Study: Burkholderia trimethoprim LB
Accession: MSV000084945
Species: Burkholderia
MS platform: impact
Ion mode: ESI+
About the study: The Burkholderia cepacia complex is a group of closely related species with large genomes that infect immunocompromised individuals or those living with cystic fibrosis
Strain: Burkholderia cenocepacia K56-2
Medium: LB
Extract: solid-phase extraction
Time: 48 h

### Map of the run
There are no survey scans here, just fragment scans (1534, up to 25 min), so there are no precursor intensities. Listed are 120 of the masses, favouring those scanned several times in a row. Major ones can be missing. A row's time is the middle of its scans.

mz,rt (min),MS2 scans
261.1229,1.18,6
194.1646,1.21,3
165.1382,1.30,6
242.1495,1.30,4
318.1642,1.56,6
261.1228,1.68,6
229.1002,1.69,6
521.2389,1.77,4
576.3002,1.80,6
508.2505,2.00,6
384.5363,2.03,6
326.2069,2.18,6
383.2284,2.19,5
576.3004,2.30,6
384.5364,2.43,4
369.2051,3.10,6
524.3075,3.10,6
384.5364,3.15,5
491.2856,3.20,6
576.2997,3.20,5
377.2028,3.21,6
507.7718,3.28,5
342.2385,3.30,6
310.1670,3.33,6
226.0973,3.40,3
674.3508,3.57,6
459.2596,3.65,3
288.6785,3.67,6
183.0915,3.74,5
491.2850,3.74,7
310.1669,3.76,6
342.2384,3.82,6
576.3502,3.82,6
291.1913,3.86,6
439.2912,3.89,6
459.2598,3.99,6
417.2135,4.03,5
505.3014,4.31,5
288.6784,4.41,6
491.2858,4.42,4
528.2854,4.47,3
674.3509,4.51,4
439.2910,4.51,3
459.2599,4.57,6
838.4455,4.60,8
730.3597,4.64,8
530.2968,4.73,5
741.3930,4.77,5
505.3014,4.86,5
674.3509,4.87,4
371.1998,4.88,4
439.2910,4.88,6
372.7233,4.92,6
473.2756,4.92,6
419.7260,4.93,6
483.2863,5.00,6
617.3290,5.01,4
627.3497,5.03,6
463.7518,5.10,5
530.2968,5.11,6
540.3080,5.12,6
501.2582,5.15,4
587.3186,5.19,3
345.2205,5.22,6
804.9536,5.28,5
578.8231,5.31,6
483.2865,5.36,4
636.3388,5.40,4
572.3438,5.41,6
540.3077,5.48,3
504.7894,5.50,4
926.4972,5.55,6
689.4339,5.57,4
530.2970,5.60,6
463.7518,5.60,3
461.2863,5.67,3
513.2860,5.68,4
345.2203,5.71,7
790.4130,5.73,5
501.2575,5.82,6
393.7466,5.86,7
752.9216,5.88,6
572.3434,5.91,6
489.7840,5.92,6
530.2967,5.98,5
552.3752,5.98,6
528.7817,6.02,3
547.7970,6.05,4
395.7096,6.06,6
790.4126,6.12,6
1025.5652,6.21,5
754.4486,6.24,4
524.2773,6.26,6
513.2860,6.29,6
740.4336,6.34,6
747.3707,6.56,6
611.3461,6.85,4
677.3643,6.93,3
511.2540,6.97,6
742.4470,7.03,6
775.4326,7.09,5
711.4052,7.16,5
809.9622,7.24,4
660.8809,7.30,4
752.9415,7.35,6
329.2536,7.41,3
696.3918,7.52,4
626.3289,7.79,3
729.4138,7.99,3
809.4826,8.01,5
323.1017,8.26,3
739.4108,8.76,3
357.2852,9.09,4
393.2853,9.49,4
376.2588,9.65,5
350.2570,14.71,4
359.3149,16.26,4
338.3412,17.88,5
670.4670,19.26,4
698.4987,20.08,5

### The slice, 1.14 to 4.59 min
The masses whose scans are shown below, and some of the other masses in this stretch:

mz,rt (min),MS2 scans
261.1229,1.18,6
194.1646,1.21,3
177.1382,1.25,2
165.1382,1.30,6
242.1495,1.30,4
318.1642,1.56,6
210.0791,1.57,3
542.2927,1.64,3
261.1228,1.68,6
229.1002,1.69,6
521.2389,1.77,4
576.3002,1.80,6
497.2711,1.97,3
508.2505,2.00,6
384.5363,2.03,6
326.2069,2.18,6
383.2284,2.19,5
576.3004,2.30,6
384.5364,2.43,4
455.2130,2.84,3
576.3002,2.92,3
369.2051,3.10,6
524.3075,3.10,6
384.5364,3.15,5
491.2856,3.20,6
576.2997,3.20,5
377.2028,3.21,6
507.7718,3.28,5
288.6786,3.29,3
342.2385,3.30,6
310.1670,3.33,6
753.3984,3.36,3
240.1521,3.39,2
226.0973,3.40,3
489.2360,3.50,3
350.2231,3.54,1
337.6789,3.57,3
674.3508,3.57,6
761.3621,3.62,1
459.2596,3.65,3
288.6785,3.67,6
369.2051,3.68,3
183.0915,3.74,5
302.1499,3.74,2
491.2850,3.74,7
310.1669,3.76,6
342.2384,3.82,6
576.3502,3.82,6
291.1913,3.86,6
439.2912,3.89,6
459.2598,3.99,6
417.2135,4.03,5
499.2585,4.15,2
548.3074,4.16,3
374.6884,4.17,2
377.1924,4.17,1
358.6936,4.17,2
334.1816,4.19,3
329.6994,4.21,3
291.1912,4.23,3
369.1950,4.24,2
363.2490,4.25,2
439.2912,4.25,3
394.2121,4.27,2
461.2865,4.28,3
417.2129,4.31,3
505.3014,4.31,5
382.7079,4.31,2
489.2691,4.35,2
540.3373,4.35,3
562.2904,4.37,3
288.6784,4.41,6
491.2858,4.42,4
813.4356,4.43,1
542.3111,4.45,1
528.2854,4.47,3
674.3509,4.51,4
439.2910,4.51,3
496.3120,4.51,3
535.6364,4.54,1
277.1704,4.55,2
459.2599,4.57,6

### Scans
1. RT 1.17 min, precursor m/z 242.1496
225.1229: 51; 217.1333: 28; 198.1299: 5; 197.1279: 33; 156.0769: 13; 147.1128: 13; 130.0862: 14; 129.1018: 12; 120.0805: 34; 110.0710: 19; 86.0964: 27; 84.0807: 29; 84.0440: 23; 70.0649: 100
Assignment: Ion C11H20N3O3+, likely [M+H]+ of C11H19N3O3; structure open.
Assigned peaks:
  m/z 70.0649 C4H8N+ loss of C7H12N2O3
  m/z 84.0440 C4H6NO+ loss of C7H14N2O2
  m/z 84.0807 C5H10N+ loss of C6H10N2O3
  m/z 86.0964 C5H12N+ loss of C6H8N2O3
  m/z 110.0710 C5H8N3+ loss of C6H12O3
  m/z 129.1018 C6H13N2O+ loss of C5H7NO2
  m/z 130.0862 C6H12NO2+ loss of C5H8N2O
  m/z 147.1128 C6H15N2O2+ loss of C5H5NO
  m/z 156.0769 C6H10N3O2+ loss of C5H10O
  m/z 197.1279 C10H17N2O2+ loss of CH3NO
  m/z 225.1229 C11H17N2O3+ loss of NH3
Ranked candidates for C11H19N3O3 [M+H]+:
  0.51 CC(C)CC1NC(=O)C(CCC(N)=O)NC1=O
  0.04 3-(5-butan-2-yl-3,6-dioxopiperazin-2-yl)propanamide, CCC(C)C1NC(=O)C(CCC(N)=O)NC1=O (in silico)
  0.45 not listed

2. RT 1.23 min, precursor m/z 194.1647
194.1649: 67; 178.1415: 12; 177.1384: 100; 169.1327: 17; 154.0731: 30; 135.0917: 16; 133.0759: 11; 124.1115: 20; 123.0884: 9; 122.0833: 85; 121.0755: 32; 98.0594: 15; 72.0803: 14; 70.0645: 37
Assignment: Ion C11H20N3+, likely [M+H]+ of C11H19N3; structure open.
Assigned peaks:
  m/z 70.0645 C4H8N+ loss of C7H12N2
  m/z 72.0803 C4H10N+ loss of C7H10N2
  m/z 121.0755 C7H9N2+ loss of C4H11N
  m/z 122.0833 C7H10N2+•
  m/z 124.1115 C8H14N+ loss of C3H6N2
  m/z 135.0917 C8H11N2+ loss of C3H9N
  m/z 177.1384 C11H17N2+ loss of NH3
  m/z 194.1649 precursor

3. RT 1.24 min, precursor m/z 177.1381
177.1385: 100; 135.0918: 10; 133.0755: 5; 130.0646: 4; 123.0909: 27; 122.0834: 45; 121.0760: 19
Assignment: Elutes with scan 2, and together they fit one molecule, C11H19N3, as [M+H]+ there and [M+H-NH3]+ here. The ion is then C11H17N2+.
Assigned peaks:
  m/z 121.0760 C7H9N2+ loss of C4H8
  m/z 122.0834 C7H10N2+•
  m/z 123.0909 C7H11N2+ loss of C4H6
  m/z 133.0755 C8H9N2+ loss of C3H8
  m/z 135.0918 C8H11N2+ loss of C3H6
  m/z 177.1385 precursor

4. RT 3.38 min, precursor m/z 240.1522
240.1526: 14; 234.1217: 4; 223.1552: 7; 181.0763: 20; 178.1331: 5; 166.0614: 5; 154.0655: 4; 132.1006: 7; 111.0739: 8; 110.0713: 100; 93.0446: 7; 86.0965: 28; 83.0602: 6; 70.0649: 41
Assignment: Formula candidates: C12H22N3S+ 0.80. The first would be C12H21N3S as [M+H]+. Assuming C12H22N3S+: assigned product ions: 178.1331 C10H16N3+, 110.0713 C5H8N3+, 93.0446 C5H5N2+, 86.0965 C5H12N+, 83.0602 C4H7N2+, 70.0649 C4H8N+. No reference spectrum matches.

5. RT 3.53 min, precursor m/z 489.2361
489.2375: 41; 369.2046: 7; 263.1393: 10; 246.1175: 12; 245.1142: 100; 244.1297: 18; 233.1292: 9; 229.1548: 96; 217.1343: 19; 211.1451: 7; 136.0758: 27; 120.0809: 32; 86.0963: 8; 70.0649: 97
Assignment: Small ions: 136.0758 C8H10NO+, 86.0963 C5H12N+, 70.0649 C4H8N+. Commonly read as 136.0758 (tyrosine immonium), 70.0649 (proline immonium), though other structures fit. No formula scored well. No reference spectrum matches.

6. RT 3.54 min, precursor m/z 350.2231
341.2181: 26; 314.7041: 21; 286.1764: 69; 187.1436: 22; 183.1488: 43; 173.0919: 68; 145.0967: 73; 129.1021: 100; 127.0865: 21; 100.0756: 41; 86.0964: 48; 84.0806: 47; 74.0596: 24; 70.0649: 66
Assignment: Small ions: 145.0967 C6H13N2O2+, 86.0964 C5H12N+, 84.0806 C5H10N+, 74.0596 C3H8NO+, 70.0649 C4H8N+. Commonly read as 86.0964 (leucine or isoleucine immonium), 84.0806 (lysine or pipecolate immonium), 70.0649 (proline immonium), though other structures fit. No formula scored well. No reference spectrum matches.

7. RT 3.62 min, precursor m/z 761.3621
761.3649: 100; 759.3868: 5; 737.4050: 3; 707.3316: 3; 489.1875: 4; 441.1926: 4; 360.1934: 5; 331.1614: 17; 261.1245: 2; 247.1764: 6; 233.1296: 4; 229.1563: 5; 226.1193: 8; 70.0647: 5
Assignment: Neutral losses: 3 H2O to 707.3316. Small ions: 70.0647 C4H8N+. Commonly read as 70.0647 (proline immonium), though other structures fit. No formula scored well. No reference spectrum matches.

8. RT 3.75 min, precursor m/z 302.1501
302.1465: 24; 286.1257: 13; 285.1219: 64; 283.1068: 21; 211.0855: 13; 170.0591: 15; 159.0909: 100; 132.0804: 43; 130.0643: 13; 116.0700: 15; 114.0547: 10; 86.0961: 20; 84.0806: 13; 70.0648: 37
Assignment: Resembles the [M+H]+ spectrum of a known compound (CC(C)(NC(=O)C(N)Cc1c[nH]c2ccccc12)C(=O)O, m/z 290.1499); the precursor differs by +C. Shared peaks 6, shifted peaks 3. Formula C16H19N3O3, [M+H]+. The link is tentative.
Assigned peaks:
  m/z 70.0648 C4H8N+
  m/z 114.0547 C5H8NO2+ loss of C11H12N2O
  m/z 130.0643 C9H8N+ loss of C7H12N2O3
  m/z 132.0804 C9H10N+ loss of C7H10N2O3
  m/z 159.0909 C10H11N2+ loss of C6H9NO3
  m/z 170.0591 C11H8NO+ loss of C5H12N2O2
  m/z 285.1219 C16H17N2O3+ loss of NH3
  m/z 302.1465 precursor

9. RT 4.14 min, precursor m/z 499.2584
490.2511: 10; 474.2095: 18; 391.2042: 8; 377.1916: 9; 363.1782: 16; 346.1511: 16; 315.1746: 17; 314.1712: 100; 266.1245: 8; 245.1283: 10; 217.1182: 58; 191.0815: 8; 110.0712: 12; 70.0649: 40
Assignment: Small ions: 70.0649 C4H8N+. Commonly read as 70.0649 (proline immonium), though other structures fit. No formula scored well. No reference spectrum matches.

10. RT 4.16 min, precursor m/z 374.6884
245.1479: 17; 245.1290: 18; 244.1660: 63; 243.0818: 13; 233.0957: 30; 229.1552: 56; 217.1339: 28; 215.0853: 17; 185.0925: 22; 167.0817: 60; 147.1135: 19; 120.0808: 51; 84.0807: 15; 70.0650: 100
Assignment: Small ions: 84.0807 C5H10N+, 70.0650 C4H8N+. Commonly read as 70.0650 (proline immonium), though other structures fit. No formula scored well. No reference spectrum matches.

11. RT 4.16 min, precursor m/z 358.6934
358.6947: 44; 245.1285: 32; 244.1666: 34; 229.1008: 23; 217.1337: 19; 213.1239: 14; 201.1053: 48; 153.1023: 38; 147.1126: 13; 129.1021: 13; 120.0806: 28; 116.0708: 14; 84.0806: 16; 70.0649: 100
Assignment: Small ions: 153.1023 C8H13N2O+, 147.1126 C6H15N2O2+, 116.0708 C5H10NO2+, 84.0806 C5H10N+, 70.0649 C4H8N+. Commonly read as 84.0806 (lysine or pipecolate immonium), 70.0649 (proline immonium), though other structures fit. No formula scored well. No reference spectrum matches.

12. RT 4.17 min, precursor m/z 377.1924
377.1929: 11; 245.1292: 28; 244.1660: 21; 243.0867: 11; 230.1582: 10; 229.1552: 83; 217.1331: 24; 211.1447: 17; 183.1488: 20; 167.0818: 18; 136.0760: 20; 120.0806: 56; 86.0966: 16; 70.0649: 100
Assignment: Ion formula probably C16H29N2O8+. This spectrum alone may not be enough to confirm it.
Assigned peaks:
  m/z 70.0649 C4H8N+
  m/z 86.0966 C5H12N+
  m/z 136.0760 C8H10NO+
  m/z 167.0818 C8H11N2O2+
  m/z 211.1447 C11H19N2O2+ loss of C5H10O6
  m/z 217.1331 C13H17N2O+
  m/z 229.1552 C11H21N2O3+ loss of C5H8O5
  m/z 243.0867 C11H15O6+ loss of C5H14N2O2
  m/z 245.1292 C14H17N2O2+
  m/z 377.1929 precursor

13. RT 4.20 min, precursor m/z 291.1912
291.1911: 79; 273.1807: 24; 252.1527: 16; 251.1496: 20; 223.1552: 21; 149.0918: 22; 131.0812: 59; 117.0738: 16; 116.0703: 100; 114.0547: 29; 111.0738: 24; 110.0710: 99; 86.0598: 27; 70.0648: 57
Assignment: Ion formula probably C13H27N2O5+.
Assigned peaks:
  m/z 70.0648 C4H8N+
  m/z 86.0598 C4H8NO+
  m/z 114.0547 C5H8NO2+ loss of C8H19NO3
  m/z 116.0703 C5H10NO2+ loss of C8H17NO3
  m/z 131.0812 C5H11N2O2+ loss of C8H16O3
  m/z 149.0918 C5H13N2O3+ loss of C8H14O2
  m/z 273.1807 C13H25N2O4+ loss of H2O
  m/z 291.1911 precursor

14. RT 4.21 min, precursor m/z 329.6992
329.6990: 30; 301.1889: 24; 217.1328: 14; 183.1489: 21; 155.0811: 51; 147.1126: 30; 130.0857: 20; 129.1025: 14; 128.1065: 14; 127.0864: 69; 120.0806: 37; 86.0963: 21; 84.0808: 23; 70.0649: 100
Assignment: Small ions: 129.1025 C6H13N2O+, 86.0963 C5H12N+, 84.0808 C5H10N+, 70.0649 C4H8N+. Commonly read as 86.0963 (leucine or isoleucine immonium), 84.0808 (lysine or pipecolate immonium), 70.0649 (proline immonium), though other structures fit. No formula scored well. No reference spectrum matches.

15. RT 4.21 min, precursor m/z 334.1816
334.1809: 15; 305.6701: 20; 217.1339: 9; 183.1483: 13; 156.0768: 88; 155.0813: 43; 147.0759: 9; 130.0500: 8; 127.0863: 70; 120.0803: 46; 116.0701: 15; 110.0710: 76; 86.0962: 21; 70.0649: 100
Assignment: Small ions: 130.0500 C5H8NO3+, 116.0701 C5H10NO2+, 86.0962 C5H12N+, 70.0649 C4H8N+. Commonly read as 86.0962 (leucine or isoleucine immonium), 70.0649 (proline immonium), though other structures fit. No formula scored well. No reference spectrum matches.

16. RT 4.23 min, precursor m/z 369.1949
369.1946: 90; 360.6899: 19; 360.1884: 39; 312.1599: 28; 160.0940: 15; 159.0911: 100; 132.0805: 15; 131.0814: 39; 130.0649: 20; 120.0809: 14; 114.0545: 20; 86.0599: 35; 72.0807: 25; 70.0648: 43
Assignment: Small ions: 159.0911 C10H11N2+, 132.0805 C9H10N+, 131.0814 C5H11N2O2+, 130.0649 C9H8N+, 114.0545 C5H8NO2+, 86.0599 C4H8NO+, 72.0807 C4H10N+, 70.0648 C4H8N+. Commonly read as 159.0911 (tryptophan immonium), 130.0649 (indole methylene), 70.0648 (proline immonium), though other structures fit. No formula scored well. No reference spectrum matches.

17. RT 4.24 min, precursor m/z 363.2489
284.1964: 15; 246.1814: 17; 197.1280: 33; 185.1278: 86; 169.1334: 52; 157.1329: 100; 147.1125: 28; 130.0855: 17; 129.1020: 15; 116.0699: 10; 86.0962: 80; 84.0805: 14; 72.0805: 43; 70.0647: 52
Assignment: Small ions: 147.1125 C6H15N2O2+, 116.0699 C5H10NO2+, 86.0962 C5H12N+, 84.0805 C5H10N+, 72.0805 C4H10N+, 70.0647 C4H8N+. Commonly read as 86.0962 (leucine or isoleucine immonium), 70.0647 (proline immonium), though other structures fit. Formula candidates: C17H35N2O6+ 0.24. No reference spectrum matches.

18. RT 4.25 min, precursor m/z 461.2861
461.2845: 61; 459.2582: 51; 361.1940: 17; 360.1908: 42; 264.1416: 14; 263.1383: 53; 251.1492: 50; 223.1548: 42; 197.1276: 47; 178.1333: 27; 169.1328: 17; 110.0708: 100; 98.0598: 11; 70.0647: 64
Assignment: Ion formula probably C23H37N6O4+.
Assigned peaks:
  m/z 70.0647 C4H8N+
  m/z 98.0598 C5H8NO+
  m/z 110.0708 C5H8N3+
  m/z 169.1328 C9H17N2O+
  m/z 178.1333 C10H16N3+
  m/z 197.1276 C10H17N2O2+
  m/z 223.1548 C11H19N4O+
  m/z 251.1492 C12H19N4O2+
  m/z 263.1383 C14H19N2O3+ loss of C9H18N4O
  m/z 360.1908 C19H26N3O4+ loss of C4H11N3
  m/z 461.2845 precursor

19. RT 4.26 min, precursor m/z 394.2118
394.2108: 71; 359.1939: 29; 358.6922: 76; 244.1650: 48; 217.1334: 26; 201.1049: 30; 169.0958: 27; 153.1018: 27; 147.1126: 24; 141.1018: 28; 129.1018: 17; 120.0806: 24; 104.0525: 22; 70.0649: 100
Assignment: Small ions: 147.1126 C6H15N2O2+, 70.0649 C4H8N+. Commonly read as 70.0649 (proline immonium), though other structures fit. No formula scored well. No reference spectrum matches.

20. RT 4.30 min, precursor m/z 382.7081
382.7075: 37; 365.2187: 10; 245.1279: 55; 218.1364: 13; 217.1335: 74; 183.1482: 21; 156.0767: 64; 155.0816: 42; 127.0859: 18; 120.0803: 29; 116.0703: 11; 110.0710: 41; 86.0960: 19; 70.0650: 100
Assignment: Small ions: 116.0703 C5H10NO2+, 86.0960 C5H12N+, 70.0650 C4H8N+. Commonly read as 86.0960 (leucine or isoleucine immonium), 70.0650 (proline immonium), though other structures fit. No formula scored well. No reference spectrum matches.

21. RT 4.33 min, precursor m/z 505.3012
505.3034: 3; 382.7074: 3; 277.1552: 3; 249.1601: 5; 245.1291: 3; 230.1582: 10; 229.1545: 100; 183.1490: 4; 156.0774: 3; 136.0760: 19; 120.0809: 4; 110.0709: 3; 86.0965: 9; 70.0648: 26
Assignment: [M+H]+ of C26H40N4O6; a weak lead is CCC(C)C(NC(=O)C1CCCN1C(=O)C(NC(=O)C(N)Cc1ccc(O)cc1)C(C)CC)C(=O)O or something close to it.
Assigned peaks:
  m/z 70.0648 C4H8N+
  m/z 86.0965 C5H12N+
  m/z 136.0760 C8H10NO+
  m/z 229.1545 C11H21N2O3+
  m/z 249.1601 C14H21N2O2+
  m/z 505.3034 precursor

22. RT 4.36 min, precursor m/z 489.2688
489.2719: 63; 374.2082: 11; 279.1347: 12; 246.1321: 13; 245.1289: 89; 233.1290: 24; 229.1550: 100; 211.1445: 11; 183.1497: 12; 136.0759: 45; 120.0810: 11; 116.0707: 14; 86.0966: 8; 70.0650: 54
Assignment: [M+H]+ of C25H36N4O6; a weak lead is CC(C)CC(N)C(=O)N1CCCC1C(=O)NC(Cc1ccc(O)cc1)C(=O)N1CCCC1C(=O)O or something close to it.
Assigned peaks:
  m/z 70.0650 C4H8N+
  m/z 86.0966 C5H12N+
  m/z 116.0707 C5H10NO2+
  m/z 136.0759 C8H10NO+
  m/z 211.1445 C11H19N2O2+
  m/z 229.1550 C11H21N2O3+
  m/z 233.1290 C13H17N2O2+
  m/z 245.1289 C14H17N2O2+
  m/z 279.1347 C14H19N2O4+
  m/z 489.2719 precursor
Ranked candidates for C25H36N4O6 [M+H]+:
  0.11 CC(C)CC(N)C(=O)N1CCCC1C(=O)NC(Cc1ccc(O)cc1)C(=O)N1CCCC1C(=O)O
  0.89 not listed

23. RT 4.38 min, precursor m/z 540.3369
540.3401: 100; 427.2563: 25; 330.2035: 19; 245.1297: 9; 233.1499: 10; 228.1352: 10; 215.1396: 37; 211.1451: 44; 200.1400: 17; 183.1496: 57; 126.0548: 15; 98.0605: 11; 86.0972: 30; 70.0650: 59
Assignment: [M+H]+ of C26H45N5O7; a weak lead is CCC(C)C(N)C(=O)N1CCCC1C(=O)N1CCCC1C(=O)NC(CC(C)C)C(=O)NC(C(=O)O)C(C)O or something close to it.
Assigned peaks:
  m/z 70.0650 C4H8N+
  m/z 86.0972 C5H12N+
  m/z 98.0605 C5H8NO+
  m/z 126.0548 C6H8NO2+
  m/z 200.1400 C9H18N3O2+
  m/z 211.1451 C11H19N2O2+
  m/z 215.1396 C10H19N2O3+
  m/z 233.1499 C10H21N2O4+
  m/z 540.3401 precursor
Ranked candidates for C26H45N5O7 [M+H]+:
  0.28 CCC(C)C(N)C(=O)N1CCCC1C(=O)N1CCCC1C(=O)NC(CC(C)C)C(=O)NC(C(=O)O)C(C)O
  0.03 CCC(C)C(N)C(=O)N1CCCC1C(=O)N1CCCC1C(=O)NC(C(=O)NC(C(=O)O)C(C)O)C(C)CC (in silico)
  0.03 CC(C)CC(N)C(=O)N1CCCC1C(=O)N1CCCC1C(=O)NC(CC(C)C)C(=O)NC(C(=O)O)C(C)O (in silico)
  0.66 not listed

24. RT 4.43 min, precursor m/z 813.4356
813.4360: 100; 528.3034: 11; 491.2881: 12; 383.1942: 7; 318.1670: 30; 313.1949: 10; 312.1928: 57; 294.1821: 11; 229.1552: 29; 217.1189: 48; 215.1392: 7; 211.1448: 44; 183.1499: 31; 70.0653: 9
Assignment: Ion formula probably C36H61N8O13+.
Assigned peaks:
  m/z 70.0653 C4H8N+
  m/z 211.1448 C11H19N2O2+
  m/z 215.1392 C10H19N2O3+
  m/z 229.1552 C11H21N2O3+
  m/z 491.2881 C25H39N4O6+
  m/z 813.4360 precursor

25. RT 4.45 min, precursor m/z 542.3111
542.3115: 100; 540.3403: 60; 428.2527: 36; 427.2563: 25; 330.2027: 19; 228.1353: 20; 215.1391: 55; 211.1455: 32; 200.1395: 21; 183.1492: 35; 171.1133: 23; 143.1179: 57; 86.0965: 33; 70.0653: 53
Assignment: Small ions: 143.1179 C7H15N2O+, 86.0965 C5H12N+, 70.0653 C4H8N+. Commonly read as 86.0965 (leucine or isoleucine immonium), 70.0653 (proline immonium), though other structures fit. No formula scored well. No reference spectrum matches.

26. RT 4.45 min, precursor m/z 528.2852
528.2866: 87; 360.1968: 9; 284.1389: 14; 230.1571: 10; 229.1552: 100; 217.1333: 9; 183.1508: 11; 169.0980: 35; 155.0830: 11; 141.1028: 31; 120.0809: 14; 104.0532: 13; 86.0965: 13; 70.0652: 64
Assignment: Ion C24H42N5O6S+, likely [M+H]+ of C24H41N5O6S; structure open.
Assigned peaks:
  m/z 70.0652 C4H8N+
  m/z 86.0965 C5H12N+
  m/z 104.0532 C4H10NS+
  m/z 141.1028 C7H13N2O+
  m/z 217.1333 C13H17N2O+
  m/z 229.1552 C11H21N2O3+
  m/z 528.2866 precursor

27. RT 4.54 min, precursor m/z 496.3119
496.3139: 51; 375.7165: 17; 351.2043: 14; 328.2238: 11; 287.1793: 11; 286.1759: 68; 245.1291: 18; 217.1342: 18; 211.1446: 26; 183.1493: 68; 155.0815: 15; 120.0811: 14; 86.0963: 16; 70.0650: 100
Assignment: Ion C24H42N5O6+, likely [M+H]+ of C24H41N5O6; structure open.
Assigned peaks:
  m/z 70.0650 C4H8N+
  m/z 86.0963 C5H12N+
  m/z 155.0815 C7H11N2O2+
  m/z 211.1446 C11H19N2O2+
  m/z 217.1342 C13H17N2O+
  m/z 245.1291 C14H17N2O2+
  m/z 286.1759 C13H24N3O4+
  m/z 496.3139 precursor

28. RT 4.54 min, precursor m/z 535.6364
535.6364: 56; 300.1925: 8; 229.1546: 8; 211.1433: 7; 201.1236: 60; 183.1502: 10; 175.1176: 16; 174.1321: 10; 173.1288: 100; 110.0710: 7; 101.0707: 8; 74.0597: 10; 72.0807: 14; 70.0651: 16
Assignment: Small ions: 101.0707 C4H9N2O+, 74.0597 C3H8NO+, 72.0807 C4H10N+, 70.0651 C4H8N+. Commonly read as 70.0651 (proline immonium), though other structures fit. No formula scored well. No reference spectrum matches.

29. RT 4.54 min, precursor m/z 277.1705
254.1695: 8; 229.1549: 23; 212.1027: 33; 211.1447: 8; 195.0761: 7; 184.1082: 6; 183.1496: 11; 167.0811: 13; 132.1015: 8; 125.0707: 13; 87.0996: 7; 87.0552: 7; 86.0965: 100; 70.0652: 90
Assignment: Small ions: 87.0552 C3H7N2O+, 86.0965 C5H12N+, 70.0652 C4H8N+. Commonly read as 86.0965 (leucine or isoleucine immonium), 70.0652 (proline immonium), though other structures fit. No formula scored well. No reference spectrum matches.

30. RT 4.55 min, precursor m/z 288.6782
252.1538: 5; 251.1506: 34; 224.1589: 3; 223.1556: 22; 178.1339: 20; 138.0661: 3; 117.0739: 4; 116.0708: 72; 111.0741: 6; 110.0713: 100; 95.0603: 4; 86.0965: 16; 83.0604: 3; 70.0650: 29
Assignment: Small ions: 86.0965 C5H12N+, 70.0650 C4H8N+. Commonly read as 86.0965 (leucine or isoleucine immonium), 70.0650 (proline immonium), though other structures fit. No formula scored well. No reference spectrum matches.

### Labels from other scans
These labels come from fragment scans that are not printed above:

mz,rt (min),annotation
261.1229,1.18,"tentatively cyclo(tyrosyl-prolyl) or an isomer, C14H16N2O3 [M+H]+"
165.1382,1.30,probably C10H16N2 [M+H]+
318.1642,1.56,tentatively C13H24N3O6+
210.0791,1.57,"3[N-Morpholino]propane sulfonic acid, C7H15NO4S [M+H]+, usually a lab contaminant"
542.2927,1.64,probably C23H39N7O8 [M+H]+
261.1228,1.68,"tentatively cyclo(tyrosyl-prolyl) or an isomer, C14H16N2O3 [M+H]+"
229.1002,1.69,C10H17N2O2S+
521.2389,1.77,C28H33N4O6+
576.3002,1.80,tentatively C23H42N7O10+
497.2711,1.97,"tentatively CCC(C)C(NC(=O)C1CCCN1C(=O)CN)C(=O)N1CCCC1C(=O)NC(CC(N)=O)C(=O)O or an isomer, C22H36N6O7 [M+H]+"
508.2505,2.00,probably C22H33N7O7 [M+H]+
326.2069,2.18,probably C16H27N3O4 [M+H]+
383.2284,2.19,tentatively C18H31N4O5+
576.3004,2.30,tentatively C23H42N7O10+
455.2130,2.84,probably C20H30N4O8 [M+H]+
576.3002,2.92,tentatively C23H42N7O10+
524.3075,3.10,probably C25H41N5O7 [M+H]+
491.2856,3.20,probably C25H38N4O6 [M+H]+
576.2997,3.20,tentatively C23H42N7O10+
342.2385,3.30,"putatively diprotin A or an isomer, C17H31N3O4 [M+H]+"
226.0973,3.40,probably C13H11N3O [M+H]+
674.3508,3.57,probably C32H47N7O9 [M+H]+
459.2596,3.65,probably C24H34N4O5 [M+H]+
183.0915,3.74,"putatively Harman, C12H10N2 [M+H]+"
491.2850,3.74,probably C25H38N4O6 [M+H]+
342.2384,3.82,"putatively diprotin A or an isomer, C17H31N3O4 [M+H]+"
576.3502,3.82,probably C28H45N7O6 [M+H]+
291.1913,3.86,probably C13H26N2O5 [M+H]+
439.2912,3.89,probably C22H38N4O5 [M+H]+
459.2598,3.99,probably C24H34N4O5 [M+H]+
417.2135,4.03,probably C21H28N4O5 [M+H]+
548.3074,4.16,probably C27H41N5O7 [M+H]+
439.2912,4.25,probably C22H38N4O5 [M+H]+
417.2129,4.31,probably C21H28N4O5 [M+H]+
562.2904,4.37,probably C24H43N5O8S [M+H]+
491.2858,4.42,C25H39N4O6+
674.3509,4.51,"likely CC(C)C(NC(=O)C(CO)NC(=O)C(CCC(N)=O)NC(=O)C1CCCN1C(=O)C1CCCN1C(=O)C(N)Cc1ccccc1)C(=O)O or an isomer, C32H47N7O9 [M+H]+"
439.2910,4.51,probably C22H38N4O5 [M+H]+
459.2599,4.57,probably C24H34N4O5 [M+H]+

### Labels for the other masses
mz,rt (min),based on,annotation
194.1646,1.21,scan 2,probably C11H19N3 [M+H]+
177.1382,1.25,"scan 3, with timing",probably [M+H-NH3]+ of the molecule that gives 194.1646 (C11H19N3)
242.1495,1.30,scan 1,probably C11H19N3O3 [M+H]+
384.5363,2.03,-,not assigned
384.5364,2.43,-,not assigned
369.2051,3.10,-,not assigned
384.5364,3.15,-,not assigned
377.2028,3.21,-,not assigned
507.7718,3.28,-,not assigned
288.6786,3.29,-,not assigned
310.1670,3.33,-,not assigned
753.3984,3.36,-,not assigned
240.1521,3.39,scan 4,not assigned
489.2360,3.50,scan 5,not assigned
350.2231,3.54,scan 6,not assigned
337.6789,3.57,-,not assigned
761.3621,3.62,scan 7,not assigned
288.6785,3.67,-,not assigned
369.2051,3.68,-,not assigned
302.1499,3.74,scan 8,probably C16H19N3O3 [M+H]+
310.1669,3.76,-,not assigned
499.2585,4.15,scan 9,not assigned
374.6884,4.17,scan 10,not assigned
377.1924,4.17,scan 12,tentatively C16H29N2O8+
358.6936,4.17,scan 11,not assigned
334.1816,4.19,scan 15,not assigned
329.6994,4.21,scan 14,not assigned
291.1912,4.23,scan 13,tentatively C13H27N2O5+
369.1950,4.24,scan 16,not assigned
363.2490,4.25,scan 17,not assigned
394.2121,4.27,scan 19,not assigned
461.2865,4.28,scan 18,tentatively C23H37N6O4+
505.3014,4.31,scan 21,"tentatively CCC(C)C(NC(=O)C1CCCN1C(=O)C(NC(=O)C(N)Cc1ccc(O)cc1)C(C)CC)C(=O)O or an isomer, C26H40N4O6 [M+H]+"
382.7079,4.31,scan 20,not assigned
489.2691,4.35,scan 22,"tentatively CC(C)CC(N)C(=O)N1CCCC1C(=O)NC(Cc1ccc(O)cc1)C(=O)N1CCCC1C(=O)O or an isomer, C25H36N4O6 [M+H]+"
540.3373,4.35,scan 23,"tentatively CCC(C)C(N)C(=O)N1CCCC1C(=O)N1CCCC1C(=O)NC(CC(C)C)C(=O)NC(C(=O)O)C(C)O or an isomer, C26H45N5O7 [M+H]+"
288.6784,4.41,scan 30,not assigned
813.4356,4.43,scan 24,tentatively C36H61N8O13+
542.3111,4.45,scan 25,not assigned
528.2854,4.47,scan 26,probably C24H41N5O6S [M+H]+
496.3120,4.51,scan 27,probably C24H41N5O6 [M+H]+
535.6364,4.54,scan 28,not assigned
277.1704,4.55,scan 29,not assigned

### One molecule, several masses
- At 1.21 min, 2 masses probably come from one molecule, C11H19N3: 194.1646 [M+H]+ and 177.1382 [M+H-NH3]+.